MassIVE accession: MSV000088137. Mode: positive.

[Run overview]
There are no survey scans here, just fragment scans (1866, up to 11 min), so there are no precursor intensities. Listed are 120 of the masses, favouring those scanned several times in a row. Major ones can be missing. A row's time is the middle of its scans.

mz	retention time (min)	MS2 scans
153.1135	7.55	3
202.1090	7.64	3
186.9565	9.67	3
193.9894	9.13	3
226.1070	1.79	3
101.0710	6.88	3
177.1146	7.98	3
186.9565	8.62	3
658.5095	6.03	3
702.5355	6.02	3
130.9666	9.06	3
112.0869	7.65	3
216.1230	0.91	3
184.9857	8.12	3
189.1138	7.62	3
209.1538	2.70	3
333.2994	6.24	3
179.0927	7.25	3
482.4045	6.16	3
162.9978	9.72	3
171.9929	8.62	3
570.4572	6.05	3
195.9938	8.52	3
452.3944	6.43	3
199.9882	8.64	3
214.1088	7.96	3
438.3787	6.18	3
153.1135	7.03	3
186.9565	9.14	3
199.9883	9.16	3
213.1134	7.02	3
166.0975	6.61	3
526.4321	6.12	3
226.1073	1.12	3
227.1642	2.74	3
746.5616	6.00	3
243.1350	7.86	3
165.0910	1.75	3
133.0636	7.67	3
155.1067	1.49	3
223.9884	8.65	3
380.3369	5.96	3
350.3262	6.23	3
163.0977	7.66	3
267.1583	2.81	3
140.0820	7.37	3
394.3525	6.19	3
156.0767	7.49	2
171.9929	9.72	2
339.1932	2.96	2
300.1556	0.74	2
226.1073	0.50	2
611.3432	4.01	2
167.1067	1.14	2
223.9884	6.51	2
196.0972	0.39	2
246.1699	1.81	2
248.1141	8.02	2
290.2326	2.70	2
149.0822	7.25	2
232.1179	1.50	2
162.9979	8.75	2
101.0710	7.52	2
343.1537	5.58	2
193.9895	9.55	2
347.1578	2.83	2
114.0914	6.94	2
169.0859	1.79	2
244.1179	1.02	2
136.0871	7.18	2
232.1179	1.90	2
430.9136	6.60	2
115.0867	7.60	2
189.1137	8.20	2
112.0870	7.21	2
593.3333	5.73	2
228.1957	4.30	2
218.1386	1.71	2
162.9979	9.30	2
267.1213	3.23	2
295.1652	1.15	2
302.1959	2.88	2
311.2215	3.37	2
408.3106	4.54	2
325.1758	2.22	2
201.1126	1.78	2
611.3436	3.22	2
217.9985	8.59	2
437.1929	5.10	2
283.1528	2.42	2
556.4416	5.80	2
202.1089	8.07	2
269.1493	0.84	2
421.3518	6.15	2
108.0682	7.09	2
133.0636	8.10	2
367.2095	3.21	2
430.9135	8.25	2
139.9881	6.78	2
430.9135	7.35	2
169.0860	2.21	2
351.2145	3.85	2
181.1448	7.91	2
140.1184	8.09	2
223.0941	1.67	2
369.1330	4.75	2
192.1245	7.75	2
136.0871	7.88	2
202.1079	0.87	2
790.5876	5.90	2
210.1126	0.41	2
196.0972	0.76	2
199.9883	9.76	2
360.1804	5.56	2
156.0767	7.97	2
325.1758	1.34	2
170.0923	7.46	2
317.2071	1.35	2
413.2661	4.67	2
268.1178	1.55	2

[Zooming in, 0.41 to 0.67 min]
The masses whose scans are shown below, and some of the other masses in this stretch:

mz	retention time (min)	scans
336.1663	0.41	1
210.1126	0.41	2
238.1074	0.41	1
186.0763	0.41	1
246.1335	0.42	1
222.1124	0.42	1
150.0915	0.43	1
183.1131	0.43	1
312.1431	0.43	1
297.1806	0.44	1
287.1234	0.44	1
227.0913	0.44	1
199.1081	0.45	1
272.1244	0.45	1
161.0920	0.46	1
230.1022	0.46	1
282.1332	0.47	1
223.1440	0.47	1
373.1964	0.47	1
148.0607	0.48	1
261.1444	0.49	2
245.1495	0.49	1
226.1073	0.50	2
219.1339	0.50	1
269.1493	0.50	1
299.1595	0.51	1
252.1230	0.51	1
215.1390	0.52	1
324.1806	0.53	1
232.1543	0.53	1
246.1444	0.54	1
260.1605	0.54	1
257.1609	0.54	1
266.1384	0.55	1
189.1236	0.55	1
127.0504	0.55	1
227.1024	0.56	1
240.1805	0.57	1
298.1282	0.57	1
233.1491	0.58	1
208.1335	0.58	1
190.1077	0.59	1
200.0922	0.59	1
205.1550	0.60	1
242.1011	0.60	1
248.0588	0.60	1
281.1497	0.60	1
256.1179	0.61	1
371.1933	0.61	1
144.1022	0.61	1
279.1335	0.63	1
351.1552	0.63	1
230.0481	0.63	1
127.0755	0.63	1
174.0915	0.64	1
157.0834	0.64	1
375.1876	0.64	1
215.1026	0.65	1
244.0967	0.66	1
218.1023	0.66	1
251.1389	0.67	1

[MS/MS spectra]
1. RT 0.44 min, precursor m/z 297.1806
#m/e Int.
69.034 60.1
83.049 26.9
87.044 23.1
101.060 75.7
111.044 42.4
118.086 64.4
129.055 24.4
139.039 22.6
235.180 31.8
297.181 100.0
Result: Tentative composition C15H25N2O4+.
Peaks:
  m/z 69.034 C4H5O+
  m/z 83.049 C5H7O+
  m/z 87.044 C4H7O2+
  m/z 101.060 C5H9O2+
  m/z 111.044 C6H7O2+
  m/z 118.086 C5H12NO2+
  m/z 129.055 C6H9O3+
  m/z 139.039 C7H7O3+
  m/z 235.180 C14H23N2O+
  m/z 297.181 C15H25N2O4+ (precursor)

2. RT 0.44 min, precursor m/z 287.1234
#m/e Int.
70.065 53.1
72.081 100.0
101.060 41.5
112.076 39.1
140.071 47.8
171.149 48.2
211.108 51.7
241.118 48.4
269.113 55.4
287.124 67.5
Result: Likely formula C12H18N2O6 ([M+H]+, ion C12H19N2O6+). Class: Carboxylic acids and derivatives.
Peaks:
  m/z 70.065 C4H8N+
  m/z 72.081 C4H10N+
  m/z 101.060 C5H9O2+
  m/z 112.076 C6H10NO+
  m/z 140.071 C7H10NO2+
  m/z 171.149 C9H19N2O+
  m/z 211.108 C10H15N2O3+
  m/z 241.118 C11H17N2O4+
  m/z 269.113 C12H17N2O5+
  m/z 287.124 C12H19N2O6+ (precursor)

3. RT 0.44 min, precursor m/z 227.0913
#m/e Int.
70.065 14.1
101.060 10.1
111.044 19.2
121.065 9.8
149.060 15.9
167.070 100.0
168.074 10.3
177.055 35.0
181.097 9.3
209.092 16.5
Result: Mass differences fit C2H4O2 to 167.070. Fragments with one fitting formula: 121.065 C8H9O+, 111.044 C6H7O2+, 101.060 C5H9O2+, 70.065 C4H8N+.

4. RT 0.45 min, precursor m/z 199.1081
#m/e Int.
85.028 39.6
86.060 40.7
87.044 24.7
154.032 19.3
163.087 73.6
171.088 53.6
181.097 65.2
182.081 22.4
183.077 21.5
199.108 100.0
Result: Mass differences fit NH3 to 182.081, H2O to 181.097, 2 H2O to 163.087. Fragments with one fitting formula: 171.088 C6H11N4O2+, 87.044 C4H7O2+, 86.060 C4H8NO+, 85.028 C4H5O2+.

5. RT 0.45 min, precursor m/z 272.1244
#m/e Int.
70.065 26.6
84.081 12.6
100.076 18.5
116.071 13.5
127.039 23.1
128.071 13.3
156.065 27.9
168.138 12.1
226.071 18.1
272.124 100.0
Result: Likely formula C11H17N3O5 ([M+H]+, ion C11H18N3O5+).
Peaks:
  m/z 70.065 C4H8N+
  m/z 84.081 C5H10N+
  m/z 100.076 C5H10NO+
  m/z 116.071 C5H10NO2+
  m/z 127.039 C6H7O3+
  m/z 128.071 C6H10NO2+
  m/z 156.065 C7H10NO3+
  m/z 168.138 C10H18NO+
  m/z 226.071 C10H12NO5+
  m/z 272.124 C11H18N3O5+ (precursor)

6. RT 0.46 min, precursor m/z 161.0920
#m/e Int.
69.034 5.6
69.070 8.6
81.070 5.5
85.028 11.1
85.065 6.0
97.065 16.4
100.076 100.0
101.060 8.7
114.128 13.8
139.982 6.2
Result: Likely formula C6H12N2O3 ([M+H]+, ion C6H13N2O3+).
Peaks:
  m/z 69.034 C4H5O+
  m/z 69.070 C5H9+
  m/z 85.028 C4H5O2+
  m/z 85.065 C5H9O+
  m/z 100.076 C5H10NO+
  m/z 101.060 C5H9O2+

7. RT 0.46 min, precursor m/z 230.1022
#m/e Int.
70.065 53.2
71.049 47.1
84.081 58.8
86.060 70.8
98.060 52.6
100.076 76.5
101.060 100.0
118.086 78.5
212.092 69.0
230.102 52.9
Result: Likely formula C10H15NO5 ([M+H]+, ion C10H16NO5+).
Peaks:
  m/z 70.065 C4H8N+
  m/z 71.049 C4H7O+
  m/z 84.081 C5H10N+
  m/z 86.060 C4H8NO+
  m/z 98.060 C5H8NO+
  m/z 100.076 C5H10NO+
  m/z 101.060 C5H9O2+
  m/z 118.086 C5H12NO2+
  m/z 212.092 C10H14NO4+
  m/z 230.102 C10H16NO5+ (precursor)

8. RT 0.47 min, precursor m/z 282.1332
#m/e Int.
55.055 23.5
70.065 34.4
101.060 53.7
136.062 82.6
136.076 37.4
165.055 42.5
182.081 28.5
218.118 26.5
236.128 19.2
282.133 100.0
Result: Likely formula C14H19NO5 ([M+H]+, ion C14H20NO5+).
Structure candidates for C14H19NO5 [M+H]+, most likely first:
  CC(C)C(NC(Cc1ccc(O)cc1)C(=O)O)C(=O)O (0.12)
  O=C(CCCCO)NC(Cc1ccc(O)cc1)C(=O)O (in silico) (0.05)
  O=C(O)CCCCNC(Cc1ccc(O)cc1)C(=O)O (in silico) (0.03)
  none of these (0.80)
Peaks:
  m/z 55.055 C4H7+
  m/z 70.065 C4H8N+
  m/z 101.060 C5H9O2+
  m/z 136.076 C8H10NO+
  m/z 165.055 C9H9O3+
  m/z 182.081 C9H12NO3+
  m/z 218.118 C13H16NO2+
  m/z 236.128 C13H18NO3+
  m/z 282.133 C14H20NO5+ (precursor)

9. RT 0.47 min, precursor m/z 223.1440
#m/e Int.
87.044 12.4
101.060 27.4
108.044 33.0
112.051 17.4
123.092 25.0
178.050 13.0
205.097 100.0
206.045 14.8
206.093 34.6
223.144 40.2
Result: Tentative composition C12H19N2O2+.

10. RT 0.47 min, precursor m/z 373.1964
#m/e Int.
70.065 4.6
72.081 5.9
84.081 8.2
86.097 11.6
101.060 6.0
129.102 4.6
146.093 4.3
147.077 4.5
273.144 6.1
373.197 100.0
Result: Tentative composition C17H29N2O7+. Another ion of the same compound would help confirm this.
Peaks:
  m/z 70.065 C4H8N+
  m/z 72.081 C4H10N+
  m/z 84.081 C5H10N+
  m/z 86.097 C5H12N+
  m/z 101.060 C5H9O2+
  m/z 129.102 C6H13N2O+
  m/z 147.077 C5H11N2O3+
  m/z 273.144 C12H21N2O5+
  m/z 373.197 C17H29N2O7+ (precursor)

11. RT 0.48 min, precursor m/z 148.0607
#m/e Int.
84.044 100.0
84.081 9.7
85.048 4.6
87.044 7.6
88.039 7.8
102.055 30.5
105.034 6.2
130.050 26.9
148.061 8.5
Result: The ion is C5H10NO4+.
Peaks:
  m/z 84.044 C4H6NO+
  m/z 87.044 C4H7O2+
  m/z 88.039 C3H6NO2+
  m/z 102.055 C4H8NO2+
  m/z 130.050 C5H8NO3+
  m/z 148.061 C5H10NO4+ (precursor)

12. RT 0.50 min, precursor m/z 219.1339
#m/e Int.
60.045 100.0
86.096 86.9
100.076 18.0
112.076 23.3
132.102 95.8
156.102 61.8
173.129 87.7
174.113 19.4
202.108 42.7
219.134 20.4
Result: Likely formula C9H18N2O4 ([M+H]+, ion C9H19N2O4+).
Structure candidates for C9H18N2O4 [M+H]+, most likely first:
  Ser-Ile, CCC(C)C(NC(=O)C(N)CO)C(=O)O (0.06)
  Serylleucine, CC(C)CC(NC(=O)C(N)CO)C(=O)O (0.05)
  none of these (0.89)
Peaks:
  m/z 60.045 C2H6NO+
  m/z 86.096 C5H12N+
  m/z 100.076 C5H10NO+
  m/z 112.076 C6H10NO+
  m/z 132.102 C6H14NO2+
  m/z 156.102 C8H14NO2+
  m/z 173.129 C8H17N2O2+
  m/z 174.113 C8H16NO3+
  m/z 202.108 C9H16NO4+
  m/z 219.134 C9H19N2O4+ (precursor)

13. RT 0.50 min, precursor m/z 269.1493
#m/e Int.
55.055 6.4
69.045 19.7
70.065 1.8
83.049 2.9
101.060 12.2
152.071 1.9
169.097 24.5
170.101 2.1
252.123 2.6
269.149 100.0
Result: Tentative composition C13H21N2O4+. Another ion of the same compound would help confirm this.
Peaks:
  m/z 55.055 C4H7+
  m/z 69.045 C3H5N2+
  m/z 70.065 C4H8N+
  m/z 83.049 C5H7O+
  m/z 101.060 C5H9O2+
  m/z 152.071 C8H10NO2+
  m/z 169.097 C8H13N2O2+
  m/z 252.123 C13H18NO4+
  m/z 269.149 C13H21N2O4+ (precursor)

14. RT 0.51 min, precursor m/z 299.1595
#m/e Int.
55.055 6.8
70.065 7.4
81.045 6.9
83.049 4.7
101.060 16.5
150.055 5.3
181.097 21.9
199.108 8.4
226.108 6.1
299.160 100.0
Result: Tentative composition C14H23N2O5+. Another ion of the same compound would help confirm this.
Peaks:
  m/z 55.055 C4H7+
  m/z 70.065 C4H8N+
  m/z 81.045 C4H5N2+
  m/z 83.049 C5H7O+
  m/z 101.060 C5H9O2+
  m/z 150.055 C8H8NO2+
  m/z 181.097 C9H13N2O2+
  m/z 199.108 C9H15N2O3+
  m/z 226.108 C11H16NO4+
  m/z 299.160 C14H23N2O5+ (precursor)

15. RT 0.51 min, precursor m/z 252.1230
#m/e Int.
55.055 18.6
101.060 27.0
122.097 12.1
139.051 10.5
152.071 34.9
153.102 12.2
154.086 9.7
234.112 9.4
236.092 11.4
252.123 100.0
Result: The ion is C13H18NO4+.
Peaks:
  m/z 55.055 C4H7+
  m/z 101.060 C5H9O2+
  m/z 122.097 C8H12N+
  m/z 152.071 C8H10NO2+
  m/z 154.086 C8H12NO2+
  m/z 234.112 C13H16NO3+
  m/z 236.092 C12H14NO4+
  m/z 252.123 C13H18NO4+ (precursor)

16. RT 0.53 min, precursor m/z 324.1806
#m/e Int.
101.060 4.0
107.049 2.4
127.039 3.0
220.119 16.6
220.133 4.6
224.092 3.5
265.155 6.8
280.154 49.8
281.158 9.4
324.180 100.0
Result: Tentative composition C17H26NO5+.
Peaks:
  m/z 101.060 C5H9O2+
  m/z 107.049 C7H7O+
  m/z 127.039 C6H7O3+
  m/z 220.133 C13H18NO2+
  m/z 224.092 C11H14NO4+
  m/z 280.154 C15H22NO4+
  m/z 324.180 C17H26NO5+ (precursor)

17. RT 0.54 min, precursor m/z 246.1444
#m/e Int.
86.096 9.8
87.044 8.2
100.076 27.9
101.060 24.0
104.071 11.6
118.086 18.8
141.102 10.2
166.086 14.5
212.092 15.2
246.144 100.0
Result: Likely formula C10H19N3O4 ([M+H]+, ion C10H20N3O4+).
Structure candidates for C10H19N3O4 [M+H]+, most likely first:
  Asparaginyl-Isoleucine, CCC(C)C(NC(=O)C(N)CC(N)=O)C(=O)O (0.06)
  Asn-Leu, CC(C)CC(NC(=O)C(N)CC(N)=O)C(=O)O (0.05)
  none of these (0.89)
Peaks:
  m/z 86.096 C5H12N+
  m/z 87.044 C4H7O2+
  m/z 100.076 C5H10NO+
  m/z 101.060 C5H9O2+
  m/z 104.071 C4H10NO2+
  m/z 118.086 C5H12NO2+
  m/z 141.102 C7H13N2O+
  m/z 166.086 C9H12NO2+
  m/z 246.144 C10H20N3O4+ (precursor)

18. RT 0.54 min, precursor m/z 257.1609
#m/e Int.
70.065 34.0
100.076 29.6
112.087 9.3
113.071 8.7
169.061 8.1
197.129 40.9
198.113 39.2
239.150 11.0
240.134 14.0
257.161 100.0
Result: Likely formula C11H20N4O3 ([M+H]+, ion C11H21N4O3+).
Peaks:
  m/z 70.065 C4H8N+
  m/z 100.076 C5H10NO+
  m/z 112.087 C5H10N3+
  m/z 113.071 C5H9N2O+
  m/z 169.061 C7H9N2O3+
  m/z 197.129 C10H17N2O2+
  m/z 198.113 C10H16NO3+
  m/z 239.150 C11H19N4O2+
  m/z 240.134 C11H18N3O3+
  m/z 257.161 C11H21N4O3+ (precursor)

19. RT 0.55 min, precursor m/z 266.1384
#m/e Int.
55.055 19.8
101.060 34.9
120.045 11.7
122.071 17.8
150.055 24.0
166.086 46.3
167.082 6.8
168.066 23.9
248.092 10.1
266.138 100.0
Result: Tentative composition C14H20NO4+.
Peaks:
  m/z 55.055 C4H7+
  m/z 101.060 C5H9O2+
  m/z 120.045 C7H6NO+
  m/z 150.055 C8H8NO2+
  m/z 166.086 C9H12NO2+
  m/z 168.066 C8H10NO3+
  m/z 266.138 C14H20NO4+ (precursor)

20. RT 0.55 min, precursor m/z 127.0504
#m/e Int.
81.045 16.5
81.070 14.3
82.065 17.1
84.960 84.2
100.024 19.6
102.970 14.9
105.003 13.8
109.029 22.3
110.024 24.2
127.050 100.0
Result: Likely Thymine, Cc1cnc(O)nc1O (C5H6N2O2, [M+H]+).

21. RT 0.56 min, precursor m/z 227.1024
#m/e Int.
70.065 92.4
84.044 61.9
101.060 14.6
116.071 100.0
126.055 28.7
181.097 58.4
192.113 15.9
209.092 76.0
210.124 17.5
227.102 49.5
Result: Likely formula C10H14N2O4 ([M+H]+, ion C10H15N2O4+).
Peaks:
  m/z 70.065 C4H8N+
  m/z 84.044 C4H6NO+
  m/z 101.060 C5H9O2+
  m/z 116.071 C5H10NO2+
  m/z 126.055 C6H8NO2+
  m/z 181.097 C9H13N2O2+
  m/z 209.092 C10H13N2O3+
  m/z 227.102 C10H15N2O4+ (precursor)

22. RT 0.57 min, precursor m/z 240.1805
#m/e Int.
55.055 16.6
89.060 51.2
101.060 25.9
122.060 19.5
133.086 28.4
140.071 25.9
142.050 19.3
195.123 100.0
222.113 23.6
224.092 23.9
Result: Tentative composition C10H26NO5+.
Structure candidates for C10H22O5 [M+NH4]+, most likely first:
  3,6,9,12-Tetraoxatetradecan-1-ol, CCOCCOCCOCCOCCO (0.11)
  none of these (0.89)
Peaks:
  m/z 55.055 C4H7+
  m/z 89.060 C4H9O2+
  m/z 101.060 C5H9O2+
  m/z 195.123 C8H19O5+

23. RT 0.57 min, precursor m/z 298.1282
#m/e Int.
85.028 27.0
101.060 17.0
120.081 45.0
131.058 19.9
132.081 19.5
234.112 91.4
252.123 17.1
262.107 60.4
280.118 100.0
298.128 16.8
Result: Likely formula C14H19NO6 ([M+H]+, ion C14H20NO6+).
Structure candidates for C14H19NO6 [M+H]+, most likely first:
  O=C(O)C(Cc1ccccc1)NCC1(O)OCC(O)C1O (0.24)
  O=C(O)C(Cc1ccccc1)NCC(=O)C(O)C(O)CO (0.19)
  none of these (0.57)
Peaks:
  m/z 85.028 C4H5O2+
  m/z 101.060 C5H9O2+
  m/z 120.081 C8H10N+
  m/z 132.081 C9H10N+
  m/z 234.112 C13H16NO3+
  m/z 252.123 C13H18NO4+
  m/z 262.107 C14H16NO4+
  m/z 280.118 C14H18NO5+
  m/z 298.128 C14H20NO6+ (precursor)

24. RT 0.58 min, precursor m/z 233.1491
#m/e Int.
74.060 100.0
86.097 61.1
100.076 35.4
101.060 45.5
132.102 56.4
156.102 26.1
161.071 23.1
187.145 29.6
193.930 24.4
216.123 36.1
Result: Likely formula C10H20N2O4 ([M+H]+, ion C10H21N2O4+).
Structure candidates for C10H20N2O4 [M+H]+, most likely first:
  Threonylleucine, CC(C)CC(NC(=O)C(N)C(C)O)C(=O)O (0.08)
  Thr-Ile, CCC(C)C(NC(=O)C(N)C(C)O)C(=O)O (0.04)
  none of these (0.88)
Peaks:
  m/z 74.060 C3H8NO+
  m/z 86.097 C5H12N+
  m/z 100.076 C5H10NO+
  m/z 101.060 C5H9O2+
  m/z 132.102 C6H14NO2+
  m/z 156.102 C8H14NO2+
  m/z 187.145 C9H19N2O2+
  m/z 216.123 C10H18NO4+

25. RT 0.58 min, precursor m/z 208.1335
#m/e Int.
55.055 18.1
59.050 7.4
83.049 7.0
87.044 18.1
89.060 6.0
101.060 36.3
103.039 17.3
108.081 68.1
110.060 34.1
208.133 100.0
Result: The ion is C12H18NO2+.
Peaks:
  m/z 55.055 C4H7+
  m/z 59.050 C3H7O+
  m/z 83.049 C5H7O+
  m/z 87.044 C4H7O2+
  m/z 101.060 C5H9O2+
  m/z 108.081 C7H10N+
  m/z 110.060 C6H8NO+
  m/z 208.133 C12H18NO2+ (precursor)

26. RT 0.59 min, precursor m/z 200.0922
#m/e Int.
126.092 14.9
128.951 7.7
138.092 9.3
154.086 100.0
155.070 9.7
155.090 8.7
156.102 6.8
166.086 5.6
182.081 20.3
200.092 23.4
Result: Tentative composition C9H14NO4+.
Peaks:
  m/z 126.092 C7H12NO+
  m/z 138.092 C8H12NO+
  m/z 154.086 C8H12NO2+
  m/z 155.070 C8H11O3+
  m/z 156.102 C8H14NO2+
  m/z 182.081 C9H12NO3+
  m/z 200.092 C9H14NO4+ (precursor)

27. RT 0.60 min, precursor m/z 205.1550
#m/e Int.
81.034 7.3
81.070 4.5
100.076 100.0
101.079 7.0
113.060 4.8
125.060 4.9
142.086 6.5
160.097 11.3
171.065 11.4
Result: The ion is C9H21N2O3+.
Peaks:
  m/z 81.034 C5H5O+
  m/z 81.070 C6H9+
  m/z 100.076 C5H10NO+
  m/z 113.060 C6H9O2+
  m/z 142.086 C7H12NO2+
  m/z 160.097 C7H14NO3+

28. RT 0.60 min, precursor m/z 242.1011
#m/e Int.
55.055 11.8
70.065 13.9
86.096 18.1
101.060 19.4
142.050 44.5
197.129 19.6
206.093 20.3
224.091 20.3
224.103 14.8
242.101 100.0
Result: Likely formula C9H17NO5 ([M+Na]+, ion C9H17NNaO5+).
Structure candidates for C9H17NO5 [M+Na]+, most likely first:
  pantothenic acid, CC(C)(CO)C(O)C(=O)NCCC(=O)O (0.27)
  none of these (0.73)
Peaks:
  m/z 55.055 C4H7+
  m/z 70.065 C4H8N+
  m/z 86.096 C5H12N+
  m/z 101.060 C5H9O2+
  m/z 142.050 C6H8NO3+
  m/z 242.101 C9H17NNaO5+ (precursor)

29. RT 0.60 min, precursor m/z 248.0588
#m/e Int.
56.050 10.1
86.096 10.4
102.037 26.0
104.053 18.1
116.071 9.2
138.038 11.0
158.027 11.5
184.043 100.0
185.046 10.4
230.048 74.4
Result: Likely formula C9H13NO5S ([M+H]+, ion C9H14NO5S+).
Structure candidates for C9H13NO5S [M+H]+, most likely first:
  CSCCC(NC(=O)C=CC(=O)O)C(=O)O (0.33)
  C=C(C(=O)O)C(=O)NC(CCSC)C(=O)O (in silico) (0.04)
  none of these (0.63)
Peaks:
  m/z 56.050 C3H6N+
  m/z 86.096 C5H12N+
  m/z 102.037 C4H8NS+
  m/z 104.053 C4H10NS+
  m/z 116.071 C5H10NO2+
  m/z 138.038 C7H8NS+
  m/z 158.027 C6H8NO2S+
  m/z 184.043 C8H10NO2S+
  m/z 230.048 C9H12NO4S+

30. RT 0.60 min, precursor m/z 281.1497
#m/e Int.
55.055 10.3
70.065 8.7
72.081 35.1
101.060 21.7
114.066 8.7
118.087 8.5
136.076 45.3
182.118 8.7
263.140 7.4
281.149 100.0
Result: Likely Val-Tyr, CC(C)C(N)C(=O)NC(Cc1ccc(O)cc1)C(=O)O or a close isomer (C14H20N2O4, [M+H]+).
Structure candidates for C14H20N2O4 [M+H]+, most likely first:
  Val-Tyr, CC(C)C(N)C(=O)NC(Cc1ccc(O)cc1)C(=O)O (0.11)
  none of these (0.89)
Peaks:
  m/z 55.055 C4H7+
  m/z 70.065 C4H8N+
  m/z 72.081 C4H10N+
  m/z 101.060 C5H9O2+
  m/z 118.087 C5H12NO2+
  m/z 136.076 C8H10NO+
  m/z 182.118 C10H16NO2+
  m/z 263.140 C14H19N2O3+
  m/z 281.149 C14H21N2O4+ (precursor)

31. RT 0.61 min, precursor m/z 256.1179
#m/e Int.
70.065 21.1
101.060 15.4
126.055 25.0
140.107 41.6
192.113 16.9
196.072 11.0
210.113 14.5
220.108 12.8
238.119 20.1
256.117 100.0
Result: Tentative composition C12H18NO5+.
Peaks:
  m/z 70.065 C4H8N+
  m/z 101.060 C5H9O2+
  m/z 126.055 C6H8NO2+
  m/z 140.107 C8H14NO+
  m/z 196.072 C10H12O4+•
  m/z 210.113 C11H16NO3+
  m/z 256.117 C12H18NO5+ (precursor)

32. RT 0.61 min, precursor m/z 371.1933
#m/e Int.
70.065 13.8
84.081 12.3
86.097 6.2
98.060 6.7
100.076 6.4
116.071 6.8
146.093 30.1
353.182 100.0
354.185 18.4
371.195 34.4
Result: Tentative formulas, best first: C16H27N4O6+, score 0.74. The first would be C16H26N4O6 as [M+H]+. If C16H27N4O6+: fragment formulas: 353.182 C16H25N4O5+, 146.093 C5H12N3O2+, 116.071 C5H10NO2+, 100.076 C5H10NO+, 98.060 C5H8NO+, 86.097 C5H12N+, 84.081 C5H10N+, 70.065 C4H8N+.

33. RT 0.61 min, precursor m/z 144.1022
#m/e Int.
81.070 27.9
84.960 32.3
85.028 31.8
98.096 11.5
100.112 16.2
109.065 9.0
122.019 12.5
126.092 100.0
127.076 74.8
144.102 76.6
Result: The ion is C7H14NO2+.
Peaks:
  m/z 81.070 C6H9+
  m/z 85.028 C4H5O2+
  m/z 98.096 C6H12N+
  m/z 100.112 C6H14N+
  m/z 109.065 C7H9O+
  m/z 126.092 C7H12NO+
  m/z 127.076 C7H11O2+
  m/z 144.102 C7H14NO2+ (precursor)

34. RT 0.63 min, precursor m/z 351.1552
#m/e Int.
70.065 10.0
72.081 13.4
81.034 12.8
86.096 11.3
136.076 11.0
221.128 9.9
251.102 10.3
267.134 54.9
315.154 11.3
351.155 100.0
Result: Tentative formulas, best first: C17H23N2O6+, score 0.71. The first would be C17H22N2O6 as [M+H]+. If C17H23N2O6+: peaks explained: 267.134 C13H19N2O4+, 251.102 C12H15N2O4+, 221.128 C12H17N2O2+, 136.076 C8H10NO+, 86.096 C5H12N+, 81.034 C5H5O+, 72.081 C4H10N+, 70.065 C4H8N+.

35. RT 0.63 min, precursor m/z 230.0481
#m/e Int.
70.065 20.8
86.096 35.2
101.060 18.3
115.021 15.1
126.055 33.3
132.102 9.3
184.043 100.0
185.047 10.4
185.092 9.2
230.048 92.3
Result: Elutes with scan 29, and the two masses fit one molecule, C9H13NO5S, as [M+H]+ there and [M+H-H2O]+ here. The ion is then C9H12NO4S+.
Peaks:
  m/z 70.065 C4H8N+
  m/z 101.060 C5H9O2+
  m/z 115.021 C5H7OS+
  m/z 126.055 C6H8NO2+
  m/z 184.043 C8H10NO2S+
  m/z 230.048 C9H12NO4S+ (precursor)

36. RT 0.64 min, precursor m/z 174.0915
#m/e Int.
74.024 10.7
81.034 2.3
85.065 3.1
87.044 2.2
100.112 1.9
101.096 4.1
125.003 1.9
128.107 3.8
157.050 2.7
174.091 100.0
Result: Tentative composition C11H12NO+. A better scan would help confirm this.

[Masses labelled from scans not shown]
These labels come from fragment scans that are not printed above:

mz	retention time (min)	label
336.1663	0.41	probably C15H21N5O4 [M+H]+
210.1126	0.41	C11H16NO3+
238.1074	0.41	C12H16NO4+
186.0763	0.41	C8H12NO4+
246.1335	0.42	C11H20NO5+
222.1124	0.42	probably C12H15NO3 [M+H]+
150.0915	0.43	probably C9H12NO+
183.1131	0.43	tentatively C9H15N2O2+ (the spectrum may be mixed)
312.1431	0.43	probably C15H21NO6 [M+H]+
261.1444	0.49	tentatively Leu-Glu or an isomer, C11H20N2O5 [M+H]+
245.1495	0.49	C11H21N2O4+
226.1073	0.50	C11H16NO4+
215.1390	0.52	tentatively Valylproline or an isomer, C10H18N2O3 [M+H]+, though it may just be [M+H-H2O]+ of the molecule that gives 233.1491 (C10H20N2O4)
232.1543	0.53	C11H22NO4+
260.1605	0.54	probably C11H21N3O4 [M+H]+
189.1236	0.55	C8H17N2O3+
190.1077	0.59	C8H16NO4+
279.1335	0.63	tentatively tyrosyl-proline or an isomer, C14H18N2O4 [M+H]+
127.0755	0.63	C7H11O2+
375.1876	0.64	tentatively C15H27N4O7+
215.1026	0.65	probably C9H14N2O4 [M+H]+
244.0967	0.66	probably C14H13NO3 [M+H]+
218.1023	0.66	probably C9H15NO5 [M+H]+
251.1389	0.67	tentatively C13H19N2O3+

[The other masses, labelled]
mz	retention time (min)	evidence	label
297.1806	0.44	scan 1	tentatively C15H25N2O4+
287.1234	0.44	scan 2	probably C12H18N2O6 [M+H]+
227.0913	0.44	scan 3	unassigned
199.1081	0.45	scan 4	unassigned
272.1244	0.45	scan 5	probably C11H17N3O5 [M+H]+
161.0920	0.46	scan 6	probably C6H12N2O3 [M+H]+
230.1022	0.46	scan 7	probably C10H15NO5 [M+H]+
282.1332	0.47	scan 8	probably C14H19NO5 [M+H]+
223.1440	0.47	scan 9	tentatively C12H19N2O2+
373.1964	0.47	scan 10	tentatively C17H29N2O7+
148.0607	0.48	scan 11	C5H10NO4+
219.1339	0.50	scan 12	probably C9H18N2O4 [M+H]+
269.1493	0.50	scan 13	tentatively C13H21N2O4+
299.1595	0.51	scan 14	tentatively C14H23N2O5+
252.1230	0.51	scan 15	C13H18NO4+
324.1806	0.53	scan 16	tentatively C17H26NO5+
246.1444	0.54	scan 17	probably C10H19N3O4 [M+H]+
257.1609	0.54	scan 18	probably C11H20N4O3 [M+H]+
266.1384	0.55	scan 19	tentatively C14H20NO4+
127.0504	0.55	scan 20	likely Thymine, C5H6N2O2 [M+H]+
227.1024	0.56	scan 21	probably C10H14N2O4 [M+H]+
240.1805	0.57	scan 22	tentatively C10H26NO5+
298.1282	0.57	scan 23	probably C14H19NO6 [M+H]+
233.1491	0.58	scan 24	probably C10H20N2O4 [M+H]+
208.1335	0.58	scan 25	C12H18NO2+
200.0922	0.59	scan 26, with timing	probably [M+H-H2O]+ of the molecule that gives 218.1023 (C9H15NO5)
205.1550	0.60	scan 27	C9H21N2O3+
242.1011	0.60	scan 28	probably C9H17NO5 [M+Na]+
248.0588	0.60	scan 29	probably C9H13NO5S [M+H]+
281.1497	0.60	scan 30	likely Val-Tyr or an isomer, C14H20N2O4 [M+H]+
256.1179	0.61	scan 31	tentatively C12H18NO5+
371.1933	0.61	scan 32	unassigned
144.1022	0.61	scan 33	C7H14NO2+
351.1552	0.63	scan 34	unassigned
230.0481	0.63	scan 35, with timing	probably [M+H-H2O]+ of the molecule that gives 248.0588 (C9H13NO5S)
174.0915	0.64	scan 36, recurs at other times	tentatively C11H12NO+ (perhaps background, or a peak's tail)
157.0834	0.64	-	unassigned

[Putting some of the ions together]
- At 0.60 min, 2 masses probably come from one molecule, C9H13NO5S: 248.0588 [M+H]+ and 230.0481 [M+H-H2O]+.
- At 0.66 min, 2 masses probably come from one molecule, C9H15NO5: 218.1023 [M+H]+ and 200.0922 [M+H-H2O]+.